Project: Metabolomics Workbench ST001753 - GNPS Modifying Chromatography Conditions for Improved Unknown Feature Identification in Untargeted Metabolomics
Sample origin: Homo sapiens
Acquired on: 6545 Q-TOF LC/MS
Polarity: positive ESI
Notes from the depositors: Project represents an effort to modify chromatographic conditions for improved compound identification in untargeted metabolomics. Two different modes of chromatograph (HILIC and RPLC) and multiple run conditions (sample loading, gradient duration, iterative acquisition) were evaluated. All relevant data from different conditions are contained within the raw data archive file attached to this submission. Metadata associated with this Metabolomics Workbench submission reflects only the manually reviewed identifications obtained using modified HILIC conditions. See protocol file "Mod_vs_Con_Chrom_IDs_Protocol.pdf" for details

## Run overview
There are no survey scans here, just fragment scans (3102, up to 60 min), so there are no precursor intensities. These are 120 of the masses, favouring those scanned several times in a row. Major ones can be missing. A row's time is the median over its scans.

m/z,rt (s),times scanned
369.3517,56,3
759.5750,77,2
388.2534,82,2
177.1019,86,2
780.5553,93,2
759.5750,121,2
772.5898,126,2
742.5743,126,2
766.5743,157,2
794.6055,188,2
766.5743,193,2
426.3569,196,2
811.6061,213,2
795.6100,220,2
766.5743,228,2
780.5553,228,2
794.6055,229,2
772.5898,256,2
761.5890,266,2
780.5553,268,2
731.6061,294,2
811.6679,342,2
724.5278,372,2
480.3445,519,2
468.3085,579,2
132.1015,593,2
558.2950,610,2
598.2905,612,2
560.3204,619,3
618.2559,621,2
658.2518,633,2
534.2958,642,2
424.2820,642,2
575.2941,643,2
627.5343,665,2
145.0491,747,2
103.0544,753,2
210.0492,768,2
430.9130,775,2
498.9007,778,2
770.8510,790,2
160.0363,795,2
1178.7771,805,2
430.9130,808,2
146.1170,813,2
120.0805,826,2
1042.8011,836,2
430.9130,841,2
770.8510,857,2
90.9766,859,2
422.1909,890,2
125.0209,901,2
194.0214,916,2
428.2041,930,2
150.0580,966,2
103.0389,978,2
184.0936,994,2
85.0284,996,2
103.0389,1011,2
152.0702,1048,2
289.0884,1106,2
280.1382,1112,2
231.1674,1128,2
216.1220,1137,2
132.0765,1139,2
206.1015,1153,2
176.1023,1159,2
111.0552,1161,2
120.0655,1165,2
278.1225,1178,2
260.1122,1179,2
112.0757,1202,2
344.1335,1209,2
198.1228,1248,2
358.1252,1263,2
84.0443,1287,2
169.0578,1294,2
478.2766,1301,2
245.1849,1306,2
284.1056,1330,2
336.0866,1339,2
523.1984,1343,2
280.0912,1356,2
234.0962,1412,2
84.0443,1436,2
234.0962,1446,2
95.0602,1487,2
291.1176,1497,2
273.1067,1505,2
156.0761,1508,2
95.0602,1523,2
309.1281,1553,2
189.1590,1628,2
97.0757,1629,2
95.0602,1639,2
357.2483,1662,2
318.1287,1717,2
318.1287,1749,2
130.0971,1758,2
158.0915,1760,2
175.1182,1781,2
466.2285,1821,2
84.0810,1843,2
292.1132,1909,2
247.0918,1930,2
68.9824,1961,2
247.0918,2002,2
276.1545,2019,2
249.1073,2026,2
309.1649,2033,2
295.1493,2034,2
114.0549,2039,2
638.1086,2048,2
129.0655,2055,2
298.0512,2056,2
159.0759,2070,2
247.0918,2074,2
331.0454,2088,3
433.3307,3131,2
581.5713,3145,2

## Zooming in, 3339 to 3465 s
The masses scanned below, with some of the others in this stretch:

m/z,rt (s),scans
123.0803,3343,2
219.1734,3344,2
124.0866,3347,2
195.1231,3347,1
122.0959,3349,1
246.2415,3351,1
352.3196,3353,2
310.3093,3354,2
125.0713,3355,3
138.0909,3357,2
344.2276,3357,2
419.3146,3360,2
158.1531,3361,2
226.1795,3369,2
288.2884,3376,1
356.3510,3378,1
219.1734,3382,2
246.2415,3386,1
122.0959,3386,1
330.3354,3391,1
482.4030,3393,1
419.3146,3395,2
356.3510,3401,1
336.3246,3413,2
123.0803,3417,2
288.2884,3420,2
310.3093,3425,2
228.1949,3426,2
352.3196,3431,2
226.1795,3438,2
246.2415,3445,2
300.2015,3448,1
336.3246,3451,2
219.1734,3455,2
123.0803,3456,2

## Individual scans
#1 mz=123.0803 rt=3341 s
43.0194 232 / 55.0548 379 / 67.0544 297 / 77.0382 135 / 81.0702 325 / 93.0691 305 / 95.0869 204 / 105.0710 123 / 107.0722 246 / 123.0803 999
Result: Ion formula C8H11O+; adduct and structure open. Confidence 1.00.

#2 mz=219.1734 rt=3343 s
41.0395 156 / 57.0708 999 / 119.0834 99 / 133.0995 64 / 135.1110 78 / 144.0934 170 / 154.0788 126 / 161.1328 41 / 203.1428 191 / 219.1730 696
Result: Ion formula C15H23O+; adduct and structure open. Confidence 1.00.
Chance of each structure for C15H22O [M+H]+:
  C=C1C=C(C(C)(C)C)C(=O)C(C(C)(C)C)=C1, p=0.08
  3,5-Di-tert-butylbenzaldehyde, CC(C)(C)c1cc(C=O)cc(C(C)(C)C)c1, p=0.05
  not listed, p=0.87

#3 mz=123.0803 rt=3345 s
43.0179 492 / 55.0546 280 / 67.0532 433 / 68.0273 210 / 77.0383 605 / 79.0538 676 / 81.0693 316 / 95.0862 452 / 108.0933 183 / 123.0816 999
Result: C8H11O+; most likely C8H10O as [M+H]+. No structure assigned. Confidence 0.85.
Chance of each structure for C8H10O [M+H]+:
  3,4-Xylenol, Cc1ccc(O)cc1C, p=0.15
  not listed, p=0.85

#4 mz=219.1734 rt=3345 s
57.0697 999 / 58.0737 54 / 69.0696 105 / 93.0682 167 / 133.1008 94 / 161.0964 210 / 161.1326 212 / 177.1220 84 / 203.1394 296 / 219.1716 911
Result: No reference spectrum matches. Ranked ion formulas (unconfirmed): C15H23O+ 0.48. Low-mass fragments fit 161.1326 C12H17+, 69.0696 C5H9+, 57.0697 C4H9+.

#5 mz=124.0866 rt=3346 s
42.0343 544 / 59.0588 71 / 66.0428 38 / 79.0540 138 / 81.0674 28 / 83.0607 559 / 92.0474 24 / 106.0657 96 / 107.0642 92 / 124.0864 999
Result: Assigned ions: 83.0607 C4H7N2+, 42.0343 C2H4N+. Ion formula C6H10N3+; adduct and structure open. Confidence 1.00.

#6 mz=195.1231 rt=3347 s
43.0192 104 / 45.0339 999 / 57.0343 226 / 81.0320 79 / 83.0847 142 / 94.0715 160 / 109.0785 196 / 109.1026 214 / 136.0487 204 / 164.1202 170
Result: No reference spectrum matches. Ranked ion formulas (unconfirmed): C8H19O5+ 0.53. If right, neutral C8H18O5, [M+H]+. If C8H19O5+: fragment formulas: 83.0847 C6H11+, 81.0320 C5H5O+, 57.0343 C3H5O+, 45.0339 C2H5O+, 43.0192 C2H3O+.

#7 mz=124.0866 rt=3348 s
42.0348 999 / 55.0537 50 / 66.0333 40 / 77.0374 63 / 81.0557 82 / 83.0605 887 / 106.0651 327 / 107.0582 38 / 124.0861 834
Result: Ion formula C6H10N3+; adduct and structure open. Confidence 1.00.

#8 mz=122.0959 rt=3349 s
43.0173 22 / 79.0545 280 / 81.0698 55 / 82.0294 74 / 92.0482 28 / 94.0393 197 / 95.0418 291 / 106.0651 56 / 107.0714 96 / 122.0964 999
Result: C8H12N+; most likely C8H11N as [M+H]+. No structure assigned.

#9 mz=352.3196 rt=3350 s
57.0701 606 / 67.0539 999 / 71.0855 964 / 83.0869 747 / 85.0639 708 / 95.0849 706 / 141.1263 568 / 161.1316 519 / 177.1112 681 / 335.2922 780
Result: Ion formula C22H42NO2+; adduct and structure open. Confidence 0.90.

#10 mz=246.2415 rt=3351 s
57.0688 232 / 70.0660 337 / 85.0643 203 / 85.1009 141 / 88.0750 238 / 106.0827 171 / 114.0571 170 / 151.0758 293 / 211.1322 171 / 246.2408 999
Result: C14H32NO2+; most likely C14H31NO2 as [M+H]+. No structure assigned. Confidence 0.71.
Chance of each structure:
  2-[decyl(2-hydroxyethyl)amino]ethanol, CCCCCCCCCCN(CCO)CCO as [M+H]+, p=0.15
  Myristic acid, CCCCCCCCCCCCCC(=O)O as [M+NH4]+, p=0.06
  not listed, p=0.79

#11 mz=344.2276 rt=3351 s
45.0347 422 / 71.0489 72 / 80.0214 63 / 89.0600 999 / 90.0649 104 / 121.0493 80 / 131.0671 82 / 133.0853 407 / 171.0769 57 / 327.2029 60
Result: [M+NH4]+ of C14H30O8; probably heptaethylene glycol, OCCOCCOCCOCCOCCOCCOCCO or a near isomer. Confidence 0.84.
Chance of each structure for C14H30O8 [M+NH4]+:
  heptaethylene glycol, OCCOCCOCCOCCOCCOCCOCCO, p=0.43
  not listed, p=0.57

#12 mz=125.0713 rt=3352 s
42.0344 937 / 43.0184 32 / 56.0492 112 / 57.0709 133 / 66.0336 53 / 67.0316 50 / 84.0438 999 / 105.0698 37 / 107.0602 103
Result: Ion formula C6H9N2O+; adduct and structure open. Confidence 0.91.

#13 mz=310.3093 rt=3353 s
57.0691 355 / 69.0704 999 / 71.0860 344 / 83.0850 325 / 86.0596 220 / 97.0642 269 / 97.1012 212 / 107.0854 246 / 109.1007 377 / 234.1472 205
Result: Fragment formulas: 109.1007 C8H13+, 69.0704 C5H9+. Probably FA 20:1 amide, C20H39NO, as [M+H]+. Confidence 0.83.

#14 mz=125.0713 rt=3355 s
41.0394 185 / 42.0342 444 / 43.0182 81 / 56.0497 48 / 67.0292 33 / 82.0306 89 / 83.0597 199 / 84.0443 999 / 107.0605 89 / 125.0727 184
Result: Fragment formulas: 84.0443 C4H6NO+, 42.0342 C2H4N+. Ion formula C6H9N2O+; adduct and structure open. Confidence 0.91.

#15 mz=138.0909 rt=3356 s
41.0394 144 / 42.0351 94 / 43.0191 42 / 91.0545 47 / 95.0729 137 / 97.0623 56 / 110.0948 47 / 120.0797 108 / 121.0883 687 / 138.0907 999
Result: Peaks explained: 120.0797 C8H10N+, 91.0545 C7H7+, 42.0351 C2H4N+, 41.0394 C3H5+. C8H12NO+; most likely C8H11NO as [M+H]+. No structure assigned. Confidence 0.73.
Chance of each structure:
  2,4,6-Trimethylpyridine 1-oxide, Cc1cc(C)[n+]([O-])c(C)c1 as [M+H]+, p=0.25
  1-hydroxy-2,4,5-trimethylpyridin-1-ium, Cc1cc(C)[n+](O)cc1C as [M]+, p=0.13
  1-hydroxy-2,3,6-trimethylpyridin-1-ium, Cc1ccc(C)[n+](O)c1C as [M]+, p=0.09
  1-hydroxy-2,3,4-trimethylpyridin-1-ium, Cc1cc[n+](O)c(C)c1C as [M]+, p=0.07
  2,3,5-trimethyl-1-oxidopyridin-1-ium, Cc1cc(C)c(C)[n+]([O-])c1 as [M+H]+, p=0.04
  not listed, p=0.42

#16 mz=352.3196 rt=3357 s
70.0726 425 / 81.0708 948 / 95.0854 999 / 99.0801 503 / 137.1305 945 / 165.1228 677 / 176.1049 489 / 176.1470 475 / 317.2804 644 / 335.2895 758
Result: Best ion formula, uncertain: C22H42NO2+. Some main peaks are unassigned, so the spectrum may be mixed.

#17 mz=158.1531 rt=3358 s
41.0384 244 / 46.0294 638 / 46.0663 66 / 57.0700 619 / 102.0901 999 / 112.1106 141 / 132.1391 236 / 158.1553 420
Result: Assigned product ions: 132.1391 C7H18NO+, 112.1106 C7H14N+, 102.0901 C5H12NO+, 57.0700 C4H9+, 46.0294 CH4NO+, 41.0384 C3H5+. C9H20NO+; most likely C9H19NO as [M+H]+. No structure assigned. Confidence 0.97.

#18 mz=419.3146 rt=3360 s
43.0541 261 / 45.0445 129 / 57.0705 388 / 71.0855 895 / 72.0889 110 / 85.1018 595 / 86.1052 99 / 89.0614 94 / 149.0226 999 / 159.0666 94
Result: Best formula C26H42O4 as [M+H]+; not identified further.

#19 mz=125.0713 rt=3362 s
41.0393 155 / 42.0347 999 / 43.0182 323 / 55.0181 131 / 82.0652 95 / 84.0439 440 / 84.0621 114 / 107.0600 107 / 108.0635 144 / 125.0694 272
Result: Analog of 2,3,5-Trimethylpyrazine (Cc1cnc(C)c(C)n1); mass difference +1.9793, +O -CH2. So [M+H]+ of C6H8N2O. The formula is firmer than the structure.

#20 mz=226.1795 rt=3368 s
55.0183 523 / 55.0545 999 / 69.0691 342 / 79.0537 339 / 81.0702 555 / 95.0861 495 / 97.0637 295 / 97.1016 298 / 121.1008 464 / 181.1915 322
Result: Best ion formula, uncertain: C13H24NO2+. Confidence 0.65.

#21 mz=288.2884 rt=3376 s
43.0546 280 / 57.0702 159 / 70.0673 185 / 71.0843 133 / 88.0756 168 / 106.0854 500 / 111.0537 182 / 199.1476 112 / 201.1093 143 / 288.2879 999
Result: C17H38NO2+; most likely C17H37NO2 as [M+H]+. No structure assigned. Confidence 0.81.
Chance of each structure for C17H34O2 [M+NH4]+:
  Methyl hexadecanoate, CCCCCCCCCCCCCCCC(=O)OC, p=0.16
  FA 17:0, CCCCCCCCCCCCCCCCC(=O)O, p=0.05
  not listed, p=0.79

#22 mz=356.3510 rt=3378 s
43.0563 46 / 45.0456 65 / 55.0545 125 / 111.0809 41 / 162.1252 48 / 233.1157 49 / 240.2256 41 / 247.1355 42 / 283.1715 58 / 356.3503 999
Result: Fragment formulas: 111.0809 C7H11O+, 55.0545 C4H7+. Best ion formula, uncertain: C22H46NO2+.

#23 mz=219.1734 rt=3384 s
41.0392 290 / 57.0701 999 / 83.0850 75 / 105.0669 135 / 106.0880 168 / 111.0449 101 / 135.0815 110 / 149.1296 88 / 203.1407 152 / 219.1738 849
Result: Best ion formula, uncertain: C15H23O+. This scan alone may not settle the call. Confidence 0.70.
Chance of each structure for C15H22O [M+H]+:
  C=C1C=C(C(C)(C)C)C(=O)C(C(C)(C)C)=C1, p=0.11
  3,5-Di-tert-butylbenzaldehyde, CC(C)(C)c1cc(C=O)cc(C(C)(C)C)c1, p=0.03
  not listed, p=0.86

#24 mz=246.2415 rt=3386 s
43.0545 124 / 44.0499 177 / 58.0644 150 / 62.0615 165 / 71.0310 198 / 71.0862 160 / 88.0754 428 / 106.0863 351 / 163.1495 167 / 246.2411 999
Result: Ion formula C14H32NO2+; adduct and structure open. Confidence 0.91.

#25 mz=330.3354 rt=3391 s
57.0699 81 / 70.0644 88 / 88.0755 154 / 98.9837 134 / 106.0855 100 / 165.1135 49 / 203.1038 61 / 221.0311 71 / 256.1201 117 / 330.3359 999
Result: Best ion formula, uncertain: C20H44NO2+.

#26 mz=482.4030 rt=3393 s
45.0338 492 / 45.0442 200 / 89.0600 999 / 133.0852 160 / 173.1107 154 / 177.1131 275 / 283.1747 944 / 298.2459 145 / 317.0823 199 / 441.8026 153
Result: Fragment formulas: 283.1747 C12H27O7+, 45.0338 C2H5O+. C25H56NO7+; most likely C25H52O7 as [M+NH4]+. No structure assigned. Confidence 0.81.
Chance of each structure for C25H52O7 [M+NH4]+:
  CCCCCCCCCCCCCOCCOCCOCCOCCOCCOCCO, p=0.12
  CCCCCCCCCCCC(C)OCCOCCOCCOCCOCCOCCO (in silico), p=0.07
  not listed, p=0.81

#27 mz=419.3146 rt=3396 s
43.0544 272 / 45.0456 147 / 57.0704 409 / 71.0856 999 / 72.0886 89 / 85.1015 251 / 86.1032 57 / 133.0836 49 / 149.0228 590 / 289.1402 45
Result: C26H43O4+; most likely C26H42O4 as [M+H]+. No structure assigned. Confidence 0.97. Class: Benzene and substituted derivatives.

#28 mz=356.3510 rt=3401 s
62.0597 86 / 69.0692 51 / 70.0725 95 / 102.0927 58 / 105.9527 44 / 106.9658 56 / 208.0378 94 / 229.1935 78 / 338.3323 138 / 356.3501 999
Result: Fragment formulas: 102.0927 C5H12NO+, 69.0692 C5H9+, 62.0597 C2H8NO+. Level 3: NAE 20:0 | C22H45NO2 | [M+H]+.

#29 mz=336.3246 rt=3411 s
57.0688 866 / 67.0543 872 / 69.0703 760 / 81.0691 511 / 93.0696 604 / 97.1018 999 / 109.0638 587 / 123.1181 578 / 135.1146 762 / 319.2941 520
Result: Peaks explained: 97.1018 C7H13+, 67.0543 C5H7+. Best ion formula, uncertain: C22H42NO+. Confidence 0.80.

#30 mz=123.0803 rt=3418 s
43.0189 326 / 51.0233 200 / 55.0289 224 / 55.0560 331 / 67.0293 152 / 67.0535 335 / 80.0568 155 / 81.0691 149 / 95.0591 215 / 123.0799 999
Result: Fragment formulas: 81.0691 C6H9+, 67.0535 C5H7+, 51.0233 C4H3+, 43.0189 C2H3O+. Best ion formula, uncertain: C8H11O+.

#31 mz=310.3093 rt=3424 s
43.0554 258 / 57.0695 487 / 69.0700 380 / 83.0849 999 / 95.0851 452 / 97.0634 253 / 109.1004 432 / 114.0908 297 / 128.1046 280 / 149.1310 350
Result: A weak lead: FA 20:1 amide, C20H39NO, [M+H]+. Confidence 0.58.

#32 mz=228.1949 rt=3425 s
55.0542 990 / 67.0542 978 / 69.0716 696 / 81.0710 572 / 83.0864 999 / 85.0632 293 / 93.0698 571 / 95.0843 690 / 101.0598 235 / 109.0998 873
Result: Assigned ions: 83.0864 C6H11+, 67.0542 C5H7+, 55.0542 C4H7+. C13H26NO2+; most likely C13H25NO2 as [M+H]+. No structure assigned. Confidence 0.79. Class: Fatty Acyls.

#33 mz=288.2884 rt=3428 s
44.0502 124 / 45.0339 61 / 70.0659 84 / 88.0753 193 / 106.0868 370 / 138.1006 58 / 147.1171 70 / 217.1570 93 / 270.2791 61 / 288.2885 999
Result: Fragment formulas: 106.0868 C4H12NO2+, 88.0753 C4H10NO+, 70.0659 C4H8N+, 44.0502 C2H6N+. C17H38NO2+; most likely C17H37NO2 as [M+H]+. No structure assigned. Confidence 0.76.

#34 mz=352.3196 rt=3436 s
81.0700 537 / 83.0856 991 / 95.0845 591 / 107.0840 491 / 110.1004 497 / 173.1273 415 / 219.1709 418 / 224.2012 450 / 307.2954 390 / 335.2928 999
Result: Fragments: 335.2928 C22H39O2+, 95.0845 C7H11+, 83.0856 C6H11+. Best ion formula, uncertain: C22H42NO2+. Confidence 0.79.

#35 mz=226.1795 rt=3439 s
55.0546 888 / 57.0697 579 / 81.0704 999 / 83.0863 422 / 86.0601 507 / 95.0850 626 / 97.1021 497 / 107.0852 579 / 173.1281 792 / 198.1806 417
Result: Best ion formula, uncertain: C13H24NO2+. Confidence 0.65.

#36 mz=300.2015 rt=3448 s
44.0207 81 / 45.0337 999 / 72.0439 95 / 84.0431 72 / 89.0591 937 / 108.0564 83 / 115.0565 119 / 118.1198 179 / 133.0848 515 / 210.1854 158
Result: Peaks explained: 133.0848 C6H13O3+, 89.0591 C4H9O2+, 45.0337 C2H5O+. Likely Hexaethylene glycol, OCCOCCOCCOCCOCCOCCO (C12H26O7, [M+NH4]+). Confidence 0.87.
Chance of each structure for C12H26O7 [M+NH4]+:
  Hexaethylene glycol, OCCOCCOCCOCCOCCOCCO, p=0.87
  not listed, p=0.13

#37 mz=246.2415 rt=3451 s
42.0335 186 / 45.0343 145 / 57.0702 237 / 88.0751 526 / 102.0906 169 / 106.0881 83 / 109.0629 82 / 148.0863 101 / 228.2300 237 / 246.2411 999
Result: Peaks explained: 228.2300 C14H30NO+, 102.0906 C5H12NO+, 88.0751 C4H10NO+, 57.0702 C4H9+, 42.0335 C2H4N+. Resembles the [M+H]+ spectrum of Lauryldiethanolamine (CCCCCCCCCCCCN(CCO)CCO, m/z 274.2741); the precursor differs by -C2H4. Ion C14H32NO2+, neutral C14H31NO2. The link is tentative.

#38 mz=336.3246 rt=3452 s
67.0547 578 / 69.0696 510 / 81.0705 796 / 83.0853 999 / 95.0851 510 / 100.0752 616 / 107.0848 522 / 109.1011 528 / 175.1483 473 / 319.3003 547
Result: Assigned product ions: 100.0752 C5H10NO+, 83.0853 C6H11+, 81.0705 C6H9+. Best ion formula, uncertain: C22H42NO+. Confidence 0.80.

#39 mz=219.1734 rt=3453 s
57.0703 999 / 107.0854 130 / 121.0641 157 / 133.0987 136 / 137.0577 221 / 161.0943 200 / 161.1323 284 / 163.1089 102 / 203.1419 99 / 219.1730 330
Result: Assigned ions: 203.1419 C14H19O+, 161.1323 C12H17+, 121.0641 C8H9O+, 107.0854 C8H11+, 57.0703 C4H9+. Best ion formula, uncertain: C15H23O+. Confidence 0.75.

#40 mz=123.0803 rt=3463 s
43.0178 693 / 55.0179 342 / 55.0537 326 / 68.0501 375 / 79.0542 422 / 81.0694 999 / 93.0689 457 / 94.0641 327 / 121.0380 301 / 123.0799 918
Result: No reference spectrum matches. Formula: undetermined. Precursor loses CH2O to 93.0689, C2H2O to 81.0694, C5H8 to 55.0179. Low-mass fragments fit 79.0542 C6H7+, 68.0501 C4H6N+, 55.0537 C4H7+, 55.0179 C3H3O+, 43.0178 C2H3O+.

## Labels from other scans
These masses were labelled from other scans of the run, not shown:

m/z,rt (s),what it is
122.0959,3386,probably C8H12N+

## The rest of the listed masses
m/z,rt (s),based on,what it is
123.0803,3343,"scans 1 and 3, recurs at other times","probably C8H10O [M+H]+ (perhaps background, or a peak's tail)"
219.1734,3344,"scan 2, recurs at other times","C15H23O+ (perhaps background, or a peak's tail)"
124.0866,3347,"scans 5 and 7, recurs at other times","C6H10N3+ (perhaps background, or a peak's tail)"
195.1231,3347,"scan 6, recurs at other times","unlabelled (perhaps background, or a peak's tail)"
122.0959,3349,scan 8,probably C8H11N [M+H]+
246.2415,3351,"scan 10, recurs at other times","probably C14H31NO2 [M+H]+ (perhaps background, or a peak's tail)"
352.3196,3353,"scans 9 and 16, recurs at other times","C22H42NO2+ (perhaps background, or a peak's tail)"
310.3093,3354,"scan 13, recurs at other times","likely FA 20:1 amide, C20H39NO [M+H]+ (perhaps background, or a peak's tail)"
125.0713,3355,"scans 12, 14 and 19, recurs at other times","probably C6H8N2O [M+H]+ (perhaps background, or a peak's tail)"
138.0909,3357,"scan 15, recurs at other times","probably C8H11NO [M+H]+ (perhaps background, or a peak's tail)"
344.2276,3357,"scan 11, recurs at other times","likely heptaethylene glycol or an isomer, C14H30O8 [M+NH4]+, usually a lab contaminant (perhaps background, or a peak's tail)"
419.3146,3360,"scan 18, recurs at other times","probably C26H42O4 [M+H]+ (perhaps background, or a peak's tail)"
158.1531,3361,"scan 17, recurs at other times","probably C9H19NO [M+H]+ (perhaps background, or a peak's tail)"
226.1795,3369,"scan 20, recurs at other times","tentatively C13H24NO2+ (perhaps background, or a peak's tail)"
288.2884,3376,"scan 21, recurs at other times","probably C17H37NO2 [M+H]+ (perhaps background, or a peak's tail)"
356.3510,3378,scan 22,tentatively C22H46NO2+
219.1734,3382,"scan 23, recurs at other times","tentatively C15H23O+ (perhaps background, or a peak's tail)"
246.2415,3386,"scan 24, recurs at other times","C14H32NO2+ (perhaps background, or a peak's tail)"
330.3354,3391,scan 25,tentatively C20H44NO2+
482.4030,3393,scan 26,probably C25H52O7 [M+NH4]+
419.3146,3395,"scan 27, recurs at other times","probably C26H42O4 [M+H]+ (perhaps background, or a peak's tail)"
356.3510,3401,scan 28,"NAE 20:0, C22H45NO2 [M+H]+"
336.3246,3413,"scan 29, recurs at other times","tentatively C22H42NO+ (perhaps background, or a peak's tail)"
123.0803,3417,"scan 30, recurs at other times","tentatively C8H11O+ (perhaps background, or a peak's tail)"
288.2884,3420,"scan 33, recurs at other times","probably C17H37NO2 [M+H]+ (perhaps background, or a peak's tail)"
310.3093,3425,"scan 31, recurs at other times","tentatively FA 20:1 amide, C20H39NO [M+H]+ (perhaps background, or a peak's tail)"
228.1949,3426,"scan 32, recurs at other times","probably C13H25NO2 [M+H]+ (perhaps background, or a peak's tail)"
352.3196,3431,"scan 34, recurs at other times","tentatively C22H42NO2+ (perhaps background, or a peak's tail)"
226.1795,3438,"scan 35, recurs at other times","tentatively C13H24NO2+ (perhaps background, or a peak's tail)"
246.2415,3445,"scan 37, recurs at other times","probably C14H31NO2 [M+H]+ (perhaps background, or a peak's tail)"
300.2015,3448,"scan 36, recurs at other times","likely Hexaethylene glycol, C12H26O7 [M+NH4]+, usually a lab contaminant (perhaps background, or a peak's tail)"
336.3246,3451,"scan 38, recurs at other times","tentatively C22H42NO+ (perhaps background, or a peak's tail)"
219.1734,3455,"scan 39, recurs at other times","tentatively C15H23O+ (perhaps background, or a peak's tail)"
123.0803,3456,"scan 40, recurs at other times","unlabelled (perhaps background, or a peak's tail)"